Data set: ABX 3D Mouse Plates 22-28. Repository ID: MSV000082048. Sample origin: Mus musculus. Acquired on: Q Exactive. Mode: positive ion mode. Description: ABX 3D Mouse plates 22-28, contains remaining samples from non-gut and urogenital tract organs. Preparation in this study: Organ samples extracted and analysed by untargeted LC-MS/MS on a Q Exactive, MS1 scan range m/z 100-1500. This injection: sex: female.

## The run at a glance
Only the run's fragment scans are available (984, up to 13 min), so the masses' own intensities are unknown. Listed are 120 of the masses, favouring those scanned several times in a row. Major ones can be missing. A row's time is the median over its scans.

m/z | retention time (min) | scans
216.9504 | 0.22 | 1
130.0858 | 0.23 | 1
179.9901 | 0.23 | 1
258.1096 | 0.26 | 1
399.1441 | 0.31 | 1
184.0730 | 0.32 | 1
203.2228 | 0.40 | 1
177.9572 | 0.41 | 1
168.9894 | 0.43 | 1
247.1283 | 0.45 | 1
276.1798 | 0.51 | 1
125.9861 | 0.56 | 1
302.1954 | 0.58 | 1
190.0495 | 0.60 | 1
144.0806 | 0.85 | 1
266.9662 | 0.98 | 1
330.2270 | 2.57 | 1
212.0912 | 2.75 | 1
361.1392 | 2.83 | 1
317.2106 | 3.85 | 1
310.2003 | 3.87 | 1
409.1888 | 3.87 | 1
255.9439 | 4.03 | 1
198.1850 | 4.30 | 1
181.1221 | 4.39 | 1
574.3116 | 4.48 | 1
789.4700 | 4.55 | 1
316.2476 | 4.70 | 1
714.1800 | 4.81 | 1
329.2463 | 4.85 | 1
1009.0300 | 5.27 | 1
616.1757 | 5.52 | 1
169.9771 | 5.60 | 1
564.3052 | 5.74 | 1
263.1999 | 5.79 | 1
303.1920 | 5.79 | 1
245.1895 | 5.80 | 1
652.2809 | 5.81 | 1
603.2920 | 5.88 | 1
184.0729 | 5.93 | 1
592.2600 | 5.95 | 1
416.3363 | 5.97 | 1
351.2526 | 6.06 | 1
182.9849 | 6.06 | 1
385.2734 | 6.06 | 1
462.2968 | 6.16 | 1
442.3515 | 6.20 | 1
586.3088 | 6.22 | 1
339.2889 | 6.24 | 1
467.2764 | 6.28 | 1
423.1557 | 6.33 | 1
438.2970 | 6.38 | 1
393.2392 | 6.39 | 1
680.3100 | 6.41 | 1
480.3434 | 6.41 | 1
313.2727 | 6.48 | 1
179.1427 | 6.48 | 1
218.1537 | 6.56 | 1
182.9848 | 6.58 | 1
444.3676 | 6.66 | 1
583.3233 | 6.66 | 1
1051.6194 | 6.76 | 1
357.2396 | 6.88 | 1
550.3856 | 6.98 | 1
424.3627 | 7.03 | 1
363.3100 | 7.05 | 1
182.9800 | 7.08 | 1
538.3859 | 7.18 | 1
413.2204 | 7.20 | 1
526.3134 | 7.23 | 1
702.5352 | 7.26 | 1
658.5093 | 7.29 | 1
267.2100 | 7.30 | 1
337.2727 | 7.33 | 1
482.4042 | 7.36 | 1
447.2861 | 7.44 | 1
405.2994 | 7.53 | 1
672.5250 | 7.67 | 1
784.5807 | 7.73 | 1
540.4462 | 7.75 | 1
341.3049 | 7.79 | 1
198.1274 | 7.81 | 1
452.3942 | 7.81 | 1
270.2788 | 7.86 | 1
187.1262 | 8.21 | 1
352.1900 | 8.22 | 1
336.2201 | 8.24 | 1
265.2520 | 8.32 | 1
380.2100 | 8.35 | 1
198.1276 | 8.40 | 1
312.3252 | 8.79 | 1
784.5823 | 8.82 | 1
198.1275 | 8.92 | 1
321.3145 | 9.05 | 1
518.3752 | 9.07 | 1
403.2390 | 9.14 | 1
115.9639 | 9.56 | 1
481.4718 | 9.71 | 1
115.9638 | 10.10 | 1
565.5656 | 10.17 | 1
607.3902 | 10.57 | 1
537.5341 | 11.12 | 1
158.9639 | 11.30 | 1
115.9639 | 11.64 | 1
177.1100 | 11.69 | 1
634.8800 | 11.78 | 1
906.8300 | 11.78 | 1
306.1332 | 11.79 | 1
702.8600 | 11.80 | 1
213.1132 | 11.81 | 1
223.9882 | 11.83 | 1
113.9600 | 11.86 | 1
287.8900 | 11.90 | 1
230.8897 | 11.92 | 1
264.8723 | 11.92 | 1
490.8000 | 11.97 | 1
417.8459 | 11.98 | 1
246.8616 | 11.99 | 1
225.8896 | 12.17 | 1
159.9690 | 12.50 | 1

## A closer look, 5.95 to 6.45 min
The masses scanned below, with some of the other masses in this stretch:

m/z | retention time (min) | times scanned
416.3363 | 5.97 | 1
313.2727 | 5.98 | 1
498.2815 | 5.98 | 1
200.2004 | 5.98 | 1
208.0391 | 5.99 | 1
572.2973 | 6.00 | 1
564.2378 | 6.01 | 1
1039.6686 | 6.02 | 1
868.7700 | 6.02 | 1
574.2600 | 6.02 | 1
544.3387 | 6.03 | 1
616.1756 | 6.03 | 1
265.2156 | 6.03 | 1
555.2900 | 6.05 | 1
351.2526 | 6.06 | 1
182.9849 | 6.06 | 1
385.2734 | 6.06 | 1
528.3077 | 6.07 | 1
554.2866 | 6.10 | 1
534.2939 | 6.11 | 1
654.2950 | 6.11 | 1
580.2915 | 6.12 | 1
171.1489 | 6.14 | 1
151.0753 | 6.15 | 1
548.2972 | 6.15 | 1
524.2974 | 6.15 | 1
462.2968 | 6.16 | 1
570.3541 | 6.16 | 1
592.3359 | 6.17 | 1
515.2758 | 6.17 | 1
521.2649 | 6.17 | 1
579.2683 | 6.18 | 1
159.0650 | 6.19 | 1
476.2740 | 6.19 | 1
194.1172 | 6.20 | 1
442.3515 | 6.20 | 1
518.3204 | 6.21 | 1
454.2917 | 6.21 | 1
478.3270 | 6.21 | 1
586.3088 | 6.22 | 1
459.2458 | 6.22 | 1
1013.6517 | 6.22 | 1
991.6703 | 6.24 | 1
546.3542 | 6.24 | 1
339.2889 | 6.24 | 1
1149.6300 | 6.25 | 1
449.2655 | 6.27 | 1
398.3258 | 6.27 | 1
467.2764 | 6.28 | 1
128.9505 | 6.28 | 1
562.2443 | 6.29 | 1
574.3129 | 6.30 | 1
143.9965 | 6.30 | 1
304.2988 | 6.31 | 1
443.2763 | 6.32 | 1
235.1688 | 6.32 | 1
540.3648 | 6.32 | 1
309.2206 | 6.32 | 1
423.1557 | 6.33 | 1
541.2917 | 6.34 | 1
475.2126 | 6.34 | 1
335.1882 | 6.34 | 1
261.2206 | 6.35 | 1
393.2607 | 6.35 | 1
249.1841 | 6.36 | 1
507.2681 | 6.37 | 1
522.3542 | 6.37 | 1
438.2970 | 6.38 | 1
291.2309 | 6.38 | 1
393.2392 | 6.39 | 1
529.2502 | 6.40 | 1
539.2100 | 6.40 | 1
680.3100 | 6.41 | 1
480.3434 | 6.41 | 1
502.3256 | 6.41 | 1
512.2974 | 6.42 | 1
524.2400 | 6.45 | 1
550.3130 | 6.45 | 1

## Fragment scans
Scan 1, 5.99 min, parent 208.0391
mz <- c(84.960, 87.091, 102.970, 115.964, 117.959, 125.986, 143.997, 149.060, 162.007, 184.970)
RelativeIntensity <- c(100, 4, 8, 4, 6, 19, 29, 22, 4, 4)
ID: Likely inorganic or metal-containing ion. Estimated probability 0.80.

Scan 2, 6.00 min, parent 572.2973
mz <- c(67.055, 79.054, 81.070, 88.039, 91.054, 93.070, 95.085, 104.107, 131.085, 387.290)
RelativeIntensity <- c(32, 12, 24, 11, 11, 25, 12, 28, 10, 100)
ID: A weak lead: LPS 22:5, C28H46NO9P, [M+H]+. This scan alone may not settle the call. Estimated probability 0.50.
Peak formulas, by exact mass: m/z 67.055 C5H7+ | m/z 79.054 C6H7+ | m/z 81.070 C6H9+ | m/z 88.039 C3H6NO2+ | m/z 91.054 C7H7+ | m/z 93.070 C7H9+ | m/z 95.085 C7H11+ | m/z 104.107 C5H14NO+ | m/z 131.085 C10H11+ | m/z 387.290 C25H39O3+

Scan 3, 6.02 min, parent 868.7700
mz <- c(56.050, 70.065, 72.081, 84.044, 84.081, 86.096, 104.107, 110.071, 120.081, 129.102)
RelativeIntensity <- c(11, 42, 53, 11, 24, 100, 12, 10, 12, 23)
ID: By mass alone: 129.102 C6H13N2O+, 120.081 C8H10N+, 110.071 C5H8N3+, 104.107 C5H14NO+, 86.096 C5H12N+, 84.081 C5H10N+, 84.044 C4H6NO+, 72.081 C4H10N+, 70.065 C4H8N+, 56.050 C3H6N+. Commonly read as 86.096 (leucine or isoleucine immonium), 84.081 (lysine or pipecolate immonium), 70.065 (proline immonium), though other structures fit. No formula scored well. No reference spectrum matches.

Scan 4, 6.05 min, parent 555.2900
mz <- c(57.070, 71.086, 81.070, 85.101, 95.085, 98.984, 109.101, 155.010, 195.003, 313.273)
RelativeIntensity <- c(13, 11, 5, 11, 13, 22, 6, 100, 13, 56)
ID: Likely the lipid LPI 16:0 (C25H49O12P, [M+H-H2O]+). Estimated probability 0.82.
Peak formulas, by exact mass: m/z 57.070 C4H9+ | m/z 71.086 C5H11+ | m/z 81.070 C6H9+ | m/z 85.101 C6H13+ | m/z 95.085 C7H11+ | m/z 98.984 H4O4P+ | m/z 109.101 C8H13+ | m/z 155.010 C3H8O5P+ | m/z 313.273 C19H37O3+

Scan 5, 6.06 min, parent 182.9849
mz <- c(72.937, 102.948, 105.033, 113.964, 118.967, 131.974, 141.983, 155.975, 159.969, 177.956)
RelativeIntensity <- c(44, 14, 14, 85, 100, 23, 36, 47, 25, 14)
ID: Likely inorganic or metal-containing ion. Estimated probability 0.80.

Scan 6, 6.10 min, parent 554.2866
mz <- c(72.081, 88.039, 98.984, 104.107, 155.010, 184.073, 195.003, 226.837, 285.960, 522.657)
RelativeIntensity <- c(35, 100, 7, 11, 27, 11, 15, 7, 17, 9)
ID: Best ion formula, uncertain: C28H45NO8P+. Another ion of the same compound would help confirm this. Estimated probability 0.75.
Peak formulas, by exact mass: m/z 72.081 C4H10N+ | m/z 88.039 C3H6NO2+ | m/z 98.984 H4O4P+ | m/z 104.107 C5H14NO+ | m/z 155.010 C3H8O5P+ | m/z 184.073 C5H15NO4P+

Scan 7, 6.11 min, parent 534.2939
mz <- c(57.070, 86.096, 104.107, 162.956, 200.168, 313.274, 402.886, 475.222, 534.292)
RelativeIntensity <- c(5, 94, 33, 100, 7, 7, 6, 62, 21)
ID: Likely formula C24H50NO7P ([M+K]+, ion C24H50KNO7P+). Estimated probability 0.99. Likely class: Glycerophospholipids.
Peak formulas, by exact mass: m/z 57.070 C4H9+ | m/z 86.096 C5H12N+ | m/z 104.107 C5H14NO+ | m/z 162.956 C2H5KO4P+ | m/z 313.274 C19H37O3+ | m/z 475.222 C21H41KO7P+ | m/z 534.292 precursor

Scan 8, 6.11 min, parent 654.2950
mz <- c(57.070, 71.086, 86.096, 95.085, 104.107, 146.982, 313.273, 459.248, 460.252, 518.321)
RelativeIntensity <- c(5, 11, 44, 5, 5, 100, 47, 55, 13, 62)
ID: By mass alone: 86.096 C5H12N+, 71.086 C5H11+, 57.070 C4H9+. Commonly read as 86.096 (leucine or isoleucine immonium), though other structures fit. No formula scored well. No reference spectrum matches.

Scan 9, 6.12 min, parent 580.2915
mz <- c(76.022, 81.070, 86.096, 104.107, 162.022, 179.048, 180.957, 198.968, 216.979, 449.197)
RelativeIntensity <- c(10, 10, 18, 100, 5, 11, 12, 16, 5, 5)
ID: By mass alone: 104.107 C5H14NO+, 86.096 C5H12N+, 81.070 C6H9+. Commonly read as 104.107 (choline), 86.096 (leucine or isoleucine immonium), though other structures fit. No formula scored well. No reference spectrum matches.

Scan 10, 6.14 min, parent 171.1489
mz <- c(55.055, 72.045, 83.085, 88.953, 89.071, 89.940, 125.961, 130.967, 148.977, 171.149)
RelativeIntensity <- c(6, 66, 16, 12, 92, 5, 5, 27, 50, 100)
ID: [M+H]+ of C9H18N2O; best candidate, uncertain: 3-Cyclohexyl-1,1-dimethylurea, CN(C)C(=O)NC1CCCCC1. Estimated probability 0.58.
Peak formulas, by exact mass: m/z 55.055 C4H7+ | m/z 72.045 C3H6NO+ | m/z 83.085 C6H11+ | m/z 89.071 C3H9N2O+ | m/z 171.149 precursor
Chance of each structure for C9H18N2O [M+H]+: 3-Cyclohexyl-1,1-dimethylurea, CN(C)C(=O)NC1CCCCC1, p=58% | something else, p=42%

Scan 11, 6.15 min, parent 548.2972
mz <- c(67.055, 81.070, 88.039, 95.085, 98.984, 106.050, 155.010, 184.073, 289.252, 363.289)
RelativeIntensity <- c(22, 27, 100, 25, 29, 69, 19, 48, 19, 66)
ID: A weak lead: LPS 20:3, C26H46NO9P, [M+H]+. Estimated probability 0.51.
Peak formulas, by exact mass: m/z 67.055 C5H7+ | m/z 81.070 C6H9+ | m/z 88.039 C3H6NO2+ | m/z 95.085 C7H11+ | m/z 98.984 H4O4P+ | m/z 106.050 C3H8NO3+ | m/z 155.010 C3H8O5P+ | m/z 184.073 C5H15NO4P+ | m/z 289.252 C20H33O+ | m/z 363.289 C23H39O3+

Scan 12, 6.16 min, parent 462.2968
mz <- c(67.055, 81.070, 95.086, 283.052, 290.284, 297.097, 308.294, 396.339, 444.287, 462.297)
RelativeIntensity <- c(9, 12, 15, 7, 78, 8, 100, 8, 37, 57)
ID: A weak lead: LPE 18:1, C23H46NO7P, [M+H-H2O]+. Estimated probability 0.62.
Peak formulas, by exact mass: m/z 67.055 C5H7+ | m/z 81.070 C6H9+ | m/z 95.086 C7H11+ | m/z 290.284 C20H36N+ | m/z 308.294 C20H38NO+ | m/z 444.287 C23H43NO5P+ | m/z 462.297 precursor

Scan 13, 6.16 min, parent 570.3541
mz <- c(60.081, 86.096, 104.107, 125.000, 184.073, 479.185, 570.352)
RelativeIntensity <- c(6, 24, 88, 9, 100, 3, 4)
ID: Level 3: LPC 22:5 | C30H52NO7P | [M+H]+.
Peak formulas, by exact mass: m/z 60.081 C3H10N+ | m/z 86.096 C5H12N+ | m/z 104.107 C5H14NO+ | m/z 125.000 C2H6O4P+ | m/z 184.073 C5H15NO4P+ | m/z 570.352 precursor

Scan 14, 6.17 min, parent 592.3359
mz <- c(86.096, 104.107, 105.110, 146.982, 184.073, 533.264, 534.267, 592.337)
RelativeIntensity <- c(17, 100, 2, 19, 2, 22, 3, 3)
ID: Elutes with scan 13, and the two masses fit one molecule, C30H52NO7P, as [M+H]+ there and [M+Na]+ here. A weak lead: LPC 22:5, C30H52NO7P, [M+Na]+. Estimated probability 0.57.
Peak formulas, by exact mass: m/z 86.096 C5H12N+ | m/z 104.107 C5H14NO+ | m/z 146.982 C2H5NaO4P+ | m/z 533.264 C27H43NaO7P+ | m/z 592.337 precursor

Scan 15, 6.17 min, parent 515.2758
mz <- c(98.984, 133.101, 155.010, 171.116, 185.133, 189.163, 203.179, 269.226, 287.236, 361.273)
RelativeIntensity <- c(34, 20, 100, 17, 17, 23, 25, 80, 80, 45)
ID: Best ion formula, uncertain: C26H44O8P+. Estimated probability 0.82.
Peak formulas, by exact mass: m/z 98.984 H4O4P+ | m/z 133.101 C10H13+ | m/z 155.010 C3H8O5P+ | m/z 171.116 C13H15+ | m/z 185.133 C14H17+ | m/z 189.163 C14H21+ | m/z 203.179 C15H23+ | m/z 269.226 C20H29+ | m/z 287.236 C20H31O+ | m/z 361.273 C23H37O3+

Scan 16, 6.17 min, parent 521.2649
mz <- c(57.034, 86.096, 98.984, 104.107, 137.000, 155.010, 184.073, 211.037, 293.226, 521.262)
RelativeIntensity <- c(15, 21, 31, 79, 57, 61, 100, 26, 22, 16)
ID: By mass alone: 104.107 C5H14NO+, 86.096 C5H12N+, 57.034 C3H5O+. Commonly read as 104.107 (choline), though other structures fit. Formula candidates: C25H42N2NaO6S+ 0.19. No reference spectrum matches.

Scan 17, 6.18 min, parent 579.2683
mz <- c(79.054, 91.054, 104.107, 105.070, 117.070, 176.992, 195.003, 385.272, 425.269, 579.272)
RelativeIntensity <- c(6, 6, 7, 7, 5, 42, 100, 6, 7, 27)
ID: Likely the lipid LPG 22:6 (C28H45O9P, [M+Na]+). Estimated probability 0.72.
Peak formulas, by exact mass: m/z 79.054 C6H7+ | m/z 91.054 C7H7+ | m/z 105.070 C8H9+ | m/z 117.070 C9H9+ | m/z 176.992 C3H7NaO5P+ | m/z 195.003 C3H9NaO6P+ | m/z 425.269 C27H37O4+ | m/z 579.272 precursor

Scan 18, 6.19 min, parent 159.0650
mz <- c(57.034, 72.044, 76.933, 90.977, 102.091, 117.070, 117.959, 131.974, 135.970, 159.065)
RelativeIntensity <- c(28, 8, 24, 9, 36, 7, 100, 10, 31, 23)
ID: Best ion formula, uncertain: C7H11O4+. This scan alone may not settle the call.

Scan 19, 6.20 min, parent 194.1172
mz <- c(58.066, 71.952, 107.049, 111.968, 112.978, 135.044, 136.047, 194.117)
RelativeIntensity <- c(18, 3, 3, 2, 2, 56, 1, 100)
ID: [M]+ of C11H16NO2; best candidate, uncertain: (4-carboxyphenyl)methyl-trimethylazanium, C[N+](C)(C)Cc1ccc(C(=O)O)cc1. Estimated probability 0.58.
Peak formulas, by exact mass: m/z 58.066 C3H8N+ | m/z 107.049 C7H7O+ | m/z 135.044 C8H7O2+ | m/z 194.117 precursor
Chance of each structure for C11H16NO2 [M]+: (4-carboxyphenyl)methyl-trimethylazanium, C[N+](C)(C)Cc1ccc(C(=O)O)cc1, p=58% | (3-carboxyphenyl)methyl-trimethylazanium, C[N+](C)(C)Cc1cccc(C(=O)O)c1, p=6% | something else, p=36%

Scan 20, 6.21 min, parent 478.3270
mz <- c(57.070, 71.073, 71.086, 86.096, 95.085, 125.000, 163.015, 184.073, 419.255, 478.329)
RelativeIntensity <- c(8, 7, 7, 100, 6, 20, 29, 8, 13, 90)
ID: Likely the lipid LPC 16:0 (C24H50NO7P, [M+H-H2O]+). Estimated probability 0.82.
Peak formulas, by exact mass: m/z 57.070 C4H9+ | m/z 71.086 C5H11+ | m/z 86.096 C5H12N+ | m/z 95.085 C7H11+ | m/z 125.000 C2H6O4P+ | m/z 163.015 C5H8O4P+ | m/z 184.073 C5H15NO4P+ | m/z 419.255 C21H40O6P+ | m/z 478.329 precursor

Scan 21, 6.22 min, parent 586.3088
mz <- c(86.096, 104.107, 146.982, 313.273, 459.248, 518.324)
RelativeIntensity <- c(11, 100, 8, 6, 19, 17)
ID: By mass alone: 104.107 C5H14NO+, 86.096 C5H12N+. Commonly read as 104.107 (choline), though other structures fit. No formula scored well. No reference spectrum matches.

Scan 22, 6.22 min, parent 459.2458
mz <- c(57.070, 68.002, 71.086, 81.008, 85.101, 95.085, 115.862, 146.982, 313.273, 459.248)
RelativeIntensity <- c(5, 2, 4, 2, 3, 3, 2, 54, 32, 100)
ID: Best ion formula, uncertain: C21H41NaO7P+. Estimated probability 0.59.
Peak formulas, by exact mass: m/z 57.070 C4H9+ | m/z 71.086 C5H11+ | m/z 85.101 C6H13+ | m/z 95.085 C7H11+ | m/z 146.982 C2H5NaO4P+ | m/z 313.273 C19H37O3+ | m/z 459.248 precursor
Chance of each structure for C21H41O7P [M+Na]+: CCCCCCCCCCCCCCCC(=O)OCC(O)COP1(=O)OCCO1 (in silico), p=12% | something else, p=88%

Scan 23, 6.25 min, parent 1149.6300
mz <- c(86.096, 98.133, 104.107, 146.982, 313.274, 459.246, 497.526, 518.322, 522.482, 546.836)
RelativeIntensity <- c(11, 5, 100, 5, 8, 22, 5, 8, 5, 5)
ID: By mass alone: 104.107 C5H14NO+, 86.096 C5H12N+. Commonly read as 104.107 (choline), though other structures fit. No formula scored well. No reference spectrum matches.

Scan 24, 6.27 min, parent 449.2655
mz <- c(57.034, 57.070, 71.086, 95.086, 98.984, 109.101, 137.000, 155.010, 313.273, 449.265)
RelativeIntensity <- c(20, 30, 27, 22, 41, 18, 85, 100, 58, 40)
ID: By mass alone: 109.101 C8H13+, 95.086 C7H11+, 71.086 C5H11+, 57.070 C4H9+, 57.034 C3H5O+. Formula candidates: C22H42O7P+ 0.43. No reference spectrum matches.

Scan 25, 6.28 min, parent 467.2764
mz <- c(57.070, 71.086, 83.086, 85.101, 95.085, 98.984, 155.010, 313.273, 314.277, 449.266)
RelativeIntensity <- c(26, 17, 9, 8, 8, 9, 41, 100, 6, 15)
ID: Best ion formula, uncertain: C22H44O8P+. Estimated probability 0.68. Likely class: Glycerophospholipids.
Peak formulas, by exact mass: m/z 57.070 C4H9+ | m/z 71.086 C5H11+ | m/z 83.086 C6H11+ | m/z 85.101 C6H13+ | m/z 95.085 C7H11+ | m/z 98.984 H4O4P+ | m/z 155.010 C3H8O5P+ | m/z 313.273 C19H37O3+ | m/z 449.266 C22H42O7P+

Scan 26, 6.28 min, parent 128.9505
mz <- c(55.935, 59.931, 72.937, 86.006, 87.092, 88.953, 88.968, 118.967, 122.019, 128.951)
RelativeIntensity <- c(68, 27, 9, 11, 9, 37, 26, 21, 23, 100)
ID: Likely inorganic or metal-containing ion. Estimated probability 0.80.

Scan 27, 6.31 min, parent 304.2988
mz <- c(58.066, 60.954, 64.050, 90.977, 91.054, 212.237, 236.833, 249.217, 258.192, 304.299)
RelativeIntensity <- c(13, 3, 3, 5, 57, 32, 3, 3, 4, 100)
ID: Likely Benzododecinium, CCCCCCCCCCCC[N+](C)(C)Cc1ccccc1 or a close isomer (C21H38N, [M]+). Estimated probability 0.74. Likely class: Benzene and substituted derivatives.
Peak formulas, by exact mass: m/z 58.066 C3H8N+ | m/z 91.054 C7H7+ | m/z 212.237 C14H30N+ | m/z 304.299 precursor

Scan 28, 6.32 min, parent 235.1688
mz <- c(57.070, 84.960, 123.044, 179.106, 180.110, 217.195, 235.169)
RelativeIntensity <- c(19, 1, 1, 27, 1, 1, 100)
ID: Likely 3,5-Ditert-butyl-4-hydroxybenzaldehyde, CC(C)(C)c1cc(C=O)cc(C(C)(C)C)c1O (C15H22O2, [M+H]+). Estimated probability 0.88.
Peak formulas, by exact mass: m/z 57.070 C4H9+ | m/z 179.106 C11H15O2+ | m/z 235.169 precursor
Chance of each structure for C15H22O2 [M+H]+: 3,5-Ditert-butyl-4-hydroxybenzaldehyde, CC(C)(C)c1cc(C=O)cc(C(C)(C)C)c1O, p=88% | 3,5-Di-tert-butylsalicylaldehyde, CC(C)(C)c1cc(C=O)c(O)c(C(C)(C)C)c1, p=6% | something else, p=6%

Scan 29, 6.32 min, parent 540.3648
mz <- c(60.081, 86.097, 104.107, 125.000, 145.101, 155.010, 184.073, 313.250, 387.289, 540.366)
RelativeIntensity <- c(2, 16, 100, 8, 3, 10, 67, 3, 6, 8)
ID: Likely formula C26H54NO8P ([M+H]+, ion C26H55NO8P+). Estimated probability 0.93. Likely class: Glycerophospholipids.
Peak formulas, by exact mass: m/z 86.097 C5H12N+ | m/z 104.107 C5H14NO+ | m/z 125.000 C2H6O4P+ | m/z 155.010 C3H8O5P+ | m/z 184.073 C5H15NO4P+ | m/z 387.289 C25H39O3+ | m/z 540.366 precursor

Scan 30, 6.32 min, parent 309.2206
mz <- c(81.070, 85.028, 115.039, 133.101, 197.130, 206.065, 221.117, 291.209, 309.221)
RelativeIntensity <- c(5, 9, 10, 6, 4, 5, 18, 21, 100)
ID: Best ion formula, uncertain: C22H29O+. This scan alone may not settle the call.

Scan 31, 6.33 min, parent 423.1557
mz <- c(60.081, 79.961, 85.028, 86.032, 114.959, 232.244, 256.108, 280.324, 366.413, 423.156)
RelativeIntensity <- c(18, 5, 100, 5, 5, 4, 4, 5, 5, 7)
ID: By mass alone: 85.028 C4H5O2+, 60.081 C3H10N+. Commonly read as 85.028 (the acylcarnitine marker), though other structures fit. No formula scored well. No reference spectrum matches.

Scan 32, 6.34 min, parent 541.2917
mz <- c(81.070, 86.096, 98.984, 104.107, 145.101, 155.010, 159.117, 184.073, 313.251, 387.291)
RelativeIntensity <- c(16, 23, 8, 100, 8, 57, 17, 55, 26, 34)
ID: By mass alone: 159.117 C12H15+, 145.101 C11H13+, 104.107 C5H14NO+, 86.096 C5H12N+, 81.070 C6H9+. Commonly read as 104.107 (choline), though other structures fit. No formula scored well. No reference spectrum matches.

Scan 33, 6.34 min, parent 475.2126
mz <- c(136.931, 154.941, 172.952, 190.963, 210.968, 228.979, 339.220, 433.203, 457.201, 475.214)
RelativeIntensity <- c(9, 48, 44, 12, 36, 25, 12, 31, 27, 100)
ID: Losses from the precursor: H2O to 457.201, C2H2O to 433.203. No formula scored well. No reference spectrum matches.

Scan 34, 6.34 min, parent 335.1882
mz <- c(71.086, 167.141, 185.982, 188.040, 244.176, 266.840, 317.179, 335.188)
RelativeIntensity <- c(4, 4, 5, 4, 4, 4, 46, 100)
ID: Losses from the precursor: H2O to 317.179. By mass alone: 71.086 C5H11+. Formula candidates: C16H31O5S+ 0.21; C19H28ClN2O+ 0.11. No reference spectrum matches.

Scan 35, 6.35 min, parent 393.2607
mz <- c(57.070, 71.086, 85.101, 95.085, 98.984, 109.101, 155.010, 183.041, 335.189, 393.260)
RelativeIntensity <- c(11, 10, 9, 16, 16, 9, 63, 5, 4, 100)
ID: The ion is C21H38NaO5+. Another ion of the same compound would help confirm this. Estimated probability 0.93.
Peak formulas, by exact mass: m/z 57.070 C4H9+ | m/z 71.086 C5H11+ | m/z 85.101 C6H13+ | m/z 95.085 C7H11+ | m/z 109.101 C8H13+ | m/z 393.260 precursor

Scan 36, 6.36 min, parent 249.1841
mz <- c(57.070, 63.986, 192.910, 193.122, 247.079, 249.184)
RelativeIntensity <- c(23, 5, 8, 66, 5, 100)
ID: [M+H]+ of C16H24O2; best candidate, uncertain: 3',5'-Bis(tert-butyl)-4'-hydroxyacetophenone, CC(=O)c1cc(C(C)(C)C)c(O)c(C(C)(C)C)c1. Estimated probability 0.56.
Peak formulas, by exact mass: m/z 57.070 C4H9+ | m/z 193.122 C12H17O2+ | m/z 249.184 precursor
Chance of each structure for C16H24O2 [M+H]+: 3',5'-Bis(tert-butyl)-4'-hydroxyacetophenone, CC(=O)c1cc(C(C)(C)C)c(O)c(C(C)(C)C)c1, p=56% | something else, p=44%

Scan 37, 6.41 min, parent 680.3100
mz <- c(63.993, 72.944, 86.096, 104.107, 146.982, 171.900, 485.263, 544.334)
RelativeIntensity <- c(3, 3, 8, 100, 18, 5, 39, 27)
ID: By mass alone: 104.107 C5H14NO+, 86.096 C5H12N+. Commonly read as 104.107 (choline), though other structures fit. No formula scored well. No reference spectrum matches.

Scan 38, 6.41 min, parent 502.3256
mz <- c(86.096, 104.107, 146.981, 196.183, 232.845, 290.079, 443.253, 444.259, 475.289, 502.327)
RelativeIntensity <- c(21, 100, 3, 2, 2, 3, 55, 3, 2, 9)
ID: Likely formula C24H50NO6P ([M+Na]+, ion C24H50NNaO6P+). Estimated probability 1.00.
Peak formulas, by exact mass: m/z 86.096 C5H12N+ | m/z 104.107 C5H14NO+ | m/z 443.253 C21H41NaO6P+ | m/z 502.327 precursor

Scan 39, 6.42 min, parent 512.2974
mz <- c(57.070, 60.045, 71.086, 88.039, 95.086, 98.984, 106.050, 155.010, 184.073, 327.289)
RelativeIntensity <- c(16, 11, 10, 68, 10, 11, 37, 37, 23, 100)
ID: A weak lead: LPS 17:0, C23H46NO9P, [M+H]+. Estimated probability 0.58.
Peak formulas, by exact mass: m/z 57.070 C4H9+ | m/z 60.045 C2H6NO+ | m/z 71.086 C5H11+ | m/z 88.039 C3H6NO2+ | m/z 95.086 C7H11+ | m/z 98.984 H4O4P+ | m/z 106.050 C3H8NO3+ | m/z 155.010 C3H8O5P+ | m/z 184.073 C5H15NO4P+ | m/z 327.289 C20H39O3+

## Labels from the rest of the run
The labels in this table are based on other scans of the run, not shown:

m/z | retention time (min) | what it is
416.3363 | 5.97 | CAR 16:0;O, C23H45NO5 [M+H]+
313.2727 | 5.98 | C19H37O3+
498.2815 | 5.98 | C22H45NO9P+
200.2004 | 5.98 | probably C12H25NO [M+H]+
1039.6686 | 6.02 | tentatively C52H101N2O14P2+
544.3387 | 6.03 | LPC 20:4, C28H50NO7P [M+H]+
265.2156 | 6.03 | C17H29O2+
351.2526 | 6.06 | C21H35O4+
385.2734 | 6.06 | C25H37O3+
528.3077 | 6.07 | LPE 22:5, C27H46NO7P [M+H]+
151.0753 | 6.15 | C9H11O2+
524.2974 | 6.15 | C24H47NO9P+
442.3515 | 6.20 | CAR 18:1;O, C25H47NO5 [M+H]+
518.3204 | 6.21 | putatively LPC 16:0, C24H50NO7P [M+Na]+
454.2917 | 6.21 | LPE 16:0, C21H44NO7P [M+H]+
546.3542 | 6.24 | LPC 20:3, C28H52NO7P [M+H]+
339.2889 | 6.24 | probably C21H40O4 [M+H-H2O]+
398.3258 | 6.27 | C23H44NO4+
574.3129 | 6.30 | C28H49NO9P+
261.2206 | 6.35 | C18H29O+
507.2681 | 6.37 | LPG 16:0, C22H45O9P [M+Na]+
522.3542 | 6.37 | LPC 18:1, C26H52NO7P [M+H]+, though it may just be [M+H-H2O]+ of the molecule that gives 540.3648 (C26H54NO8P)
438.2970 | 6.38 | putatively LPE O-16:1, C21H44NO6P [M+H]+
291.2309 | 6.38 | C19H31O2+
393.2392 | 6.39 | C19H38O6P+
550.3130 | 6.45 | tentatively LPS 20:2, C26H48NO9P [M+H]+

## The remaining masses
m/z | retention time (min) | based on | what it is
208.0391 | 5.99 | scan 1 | probably an inorganic or metal-containing ion
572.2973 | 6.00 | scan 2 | tentatively LPS 22:5, C28H46NO9P [M+H]+
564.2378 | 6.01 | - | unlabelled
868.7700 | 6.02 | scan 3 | unlabelled
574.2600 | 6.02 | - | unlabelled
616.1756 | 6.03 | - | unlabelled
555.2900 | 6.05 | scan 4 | likely LPI 16:0, C25H49O12P [M+H-H2O]+
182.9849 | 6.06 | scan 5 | probably an inorganic or metal-containing ion
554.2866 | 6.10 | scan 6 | tentatively C28H45NO8P+
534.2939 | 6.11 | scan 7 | probably C24H50NO7P [M+K]+
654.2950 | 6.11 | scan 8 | unlabelled
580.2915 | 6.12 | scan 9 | unlabelled
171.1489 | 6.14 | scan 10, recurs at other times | tentatively 3-Cyclohexyl-1,1-dimethylurea, C9H18N2O [M+H]+ (perhaps background, or a peak's tail)
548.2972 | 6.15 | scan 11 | tentatively LPS 20:3, C26H46NO9P [M+H]+
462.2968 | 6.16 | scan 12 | tentatively LPE 18:1, C23H46NO7P [M+H-H2O]+
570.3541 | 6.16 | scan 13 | LPC 22:5, C30H52NO7P [M+H]+
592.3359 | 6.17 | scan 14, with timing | probably [M+Na]+ of the molecule that gives 570.3541 (LPC 22:5)
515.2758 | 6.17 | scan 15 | tentatively C26H44O8P+
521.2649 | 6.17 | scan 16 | unlabelled
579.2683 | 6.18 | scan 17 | likely LPG 22:6, C28H45O9P [M+Na]+
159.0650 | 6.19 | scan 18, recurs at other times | tentatively C7H11O4+ (perhaps background, or a peak's tail)
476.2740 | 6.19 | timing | probably [M+Na]+ of the molecule that gives 454.2917 (LPE 16:0)
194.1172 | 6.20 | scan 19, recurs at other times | tentatively (4-carboxyphenyl)methyl-trimethylazanium, C11H16NO2 [M]+, usually a lab contaminant (perhaps background, or a peak's tail)
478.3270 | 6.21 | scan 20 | likely LPC 16:0, C24H50NO7P [M+H-H2O]+
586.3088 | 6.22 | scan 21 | unlabelled
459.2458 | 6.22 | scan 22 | tentatively C21H41NaO7P+
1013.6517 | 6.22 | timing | probably [2M+Na]+ of the molecule that gives 518.3204 (putatively LPC 16:0)
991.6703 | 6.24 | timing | probably [2M+H]+ of the molecule that gives 518.3204 (putatively LPC 16:0)
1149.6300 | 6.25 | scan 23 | unlabelled
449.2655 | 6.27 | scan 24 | unlabelled
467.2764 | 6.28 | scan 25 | tentatively C22H44O8P+
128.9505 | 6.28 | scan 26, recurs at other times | probably an inorganic or metal-containing ion (perhaps background, or a peak's tail)
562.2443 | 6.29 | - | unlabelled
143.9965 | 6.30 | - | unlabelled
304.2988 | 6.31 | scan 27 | likely Benzododecinium or an isomer, C21H38N [M]+, usually a lab contaminant
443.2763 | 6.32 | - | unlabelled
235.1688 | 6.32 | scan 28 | likely 3,5-Ditert-butyl-4-hydroxybenzaldehyde, C15H22O2 [M+H]+, usually a lab contaminant
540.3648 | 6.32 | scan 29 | probably C26H54NO8P [M+H]+
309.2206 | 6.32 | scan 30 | tentatively C22H29O+
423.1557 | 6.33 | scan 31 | unlabelled
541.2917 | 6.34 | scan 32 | unlabelled
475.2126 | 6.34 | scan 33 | unlabelled
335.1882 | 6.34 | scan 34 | unlabelled
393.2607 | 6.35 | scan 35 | probably C21H38NaO5+
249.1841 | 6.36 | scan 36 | tentatively 3',5'-Bis(tert-butyl)-4'-hydroxyacetophenone, C16H24O2 [M+H]+, usually a lab contaminant
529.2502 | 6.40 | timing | probably [M+2Na-H]+ of the molecule that gives 507.2681 (LPG 16:0)
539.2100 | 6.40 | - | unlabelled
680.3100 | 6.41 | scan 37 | unlabelled
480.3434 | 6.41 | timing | probably [M+H]+ of the molecule that gives 502.3256 (C24H50NO6P)
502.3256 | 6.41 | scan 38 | probably C24H50NO6P [M+Na]+
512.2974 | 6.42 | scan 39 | tentatively LPS 17:0, C23H46NO9P [M+H]+
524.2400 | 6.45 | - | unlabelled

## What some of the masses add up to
- At 6.16 min, 2 masses probably come from one molecule, LPC 22:5 (C30H52NO7P): 570.3541 [M+H]+ and 592.3359 [M+Na]+.
- At 6.21 min, 3 masses probably come from one molecule, putatively LPC 16:0 (C24H50NO7P): 518.3204 [M+Na]+, 991.6703 [2M+H]+ and 1013.6517 [2M+Na]+.
- At 6.21 min, 2 masses probably come from one molecule, LPE 16:0 (C21H44NO7P): 454.2917 [M+H]+ and 476.2740 [M+Na]+.
- At 6.37 min, 2 masses probably come from one molecule, LPG 16:0 (C22H45O9P): 507.2681 [M+Na]+ and 529.2502 [M+2Na-H]+.
- At 6.41 min, 2 masses probably come from one molecule, C24H50NO6P: 502.3256 [M+Na]+ and 480.3434 [M+H]+.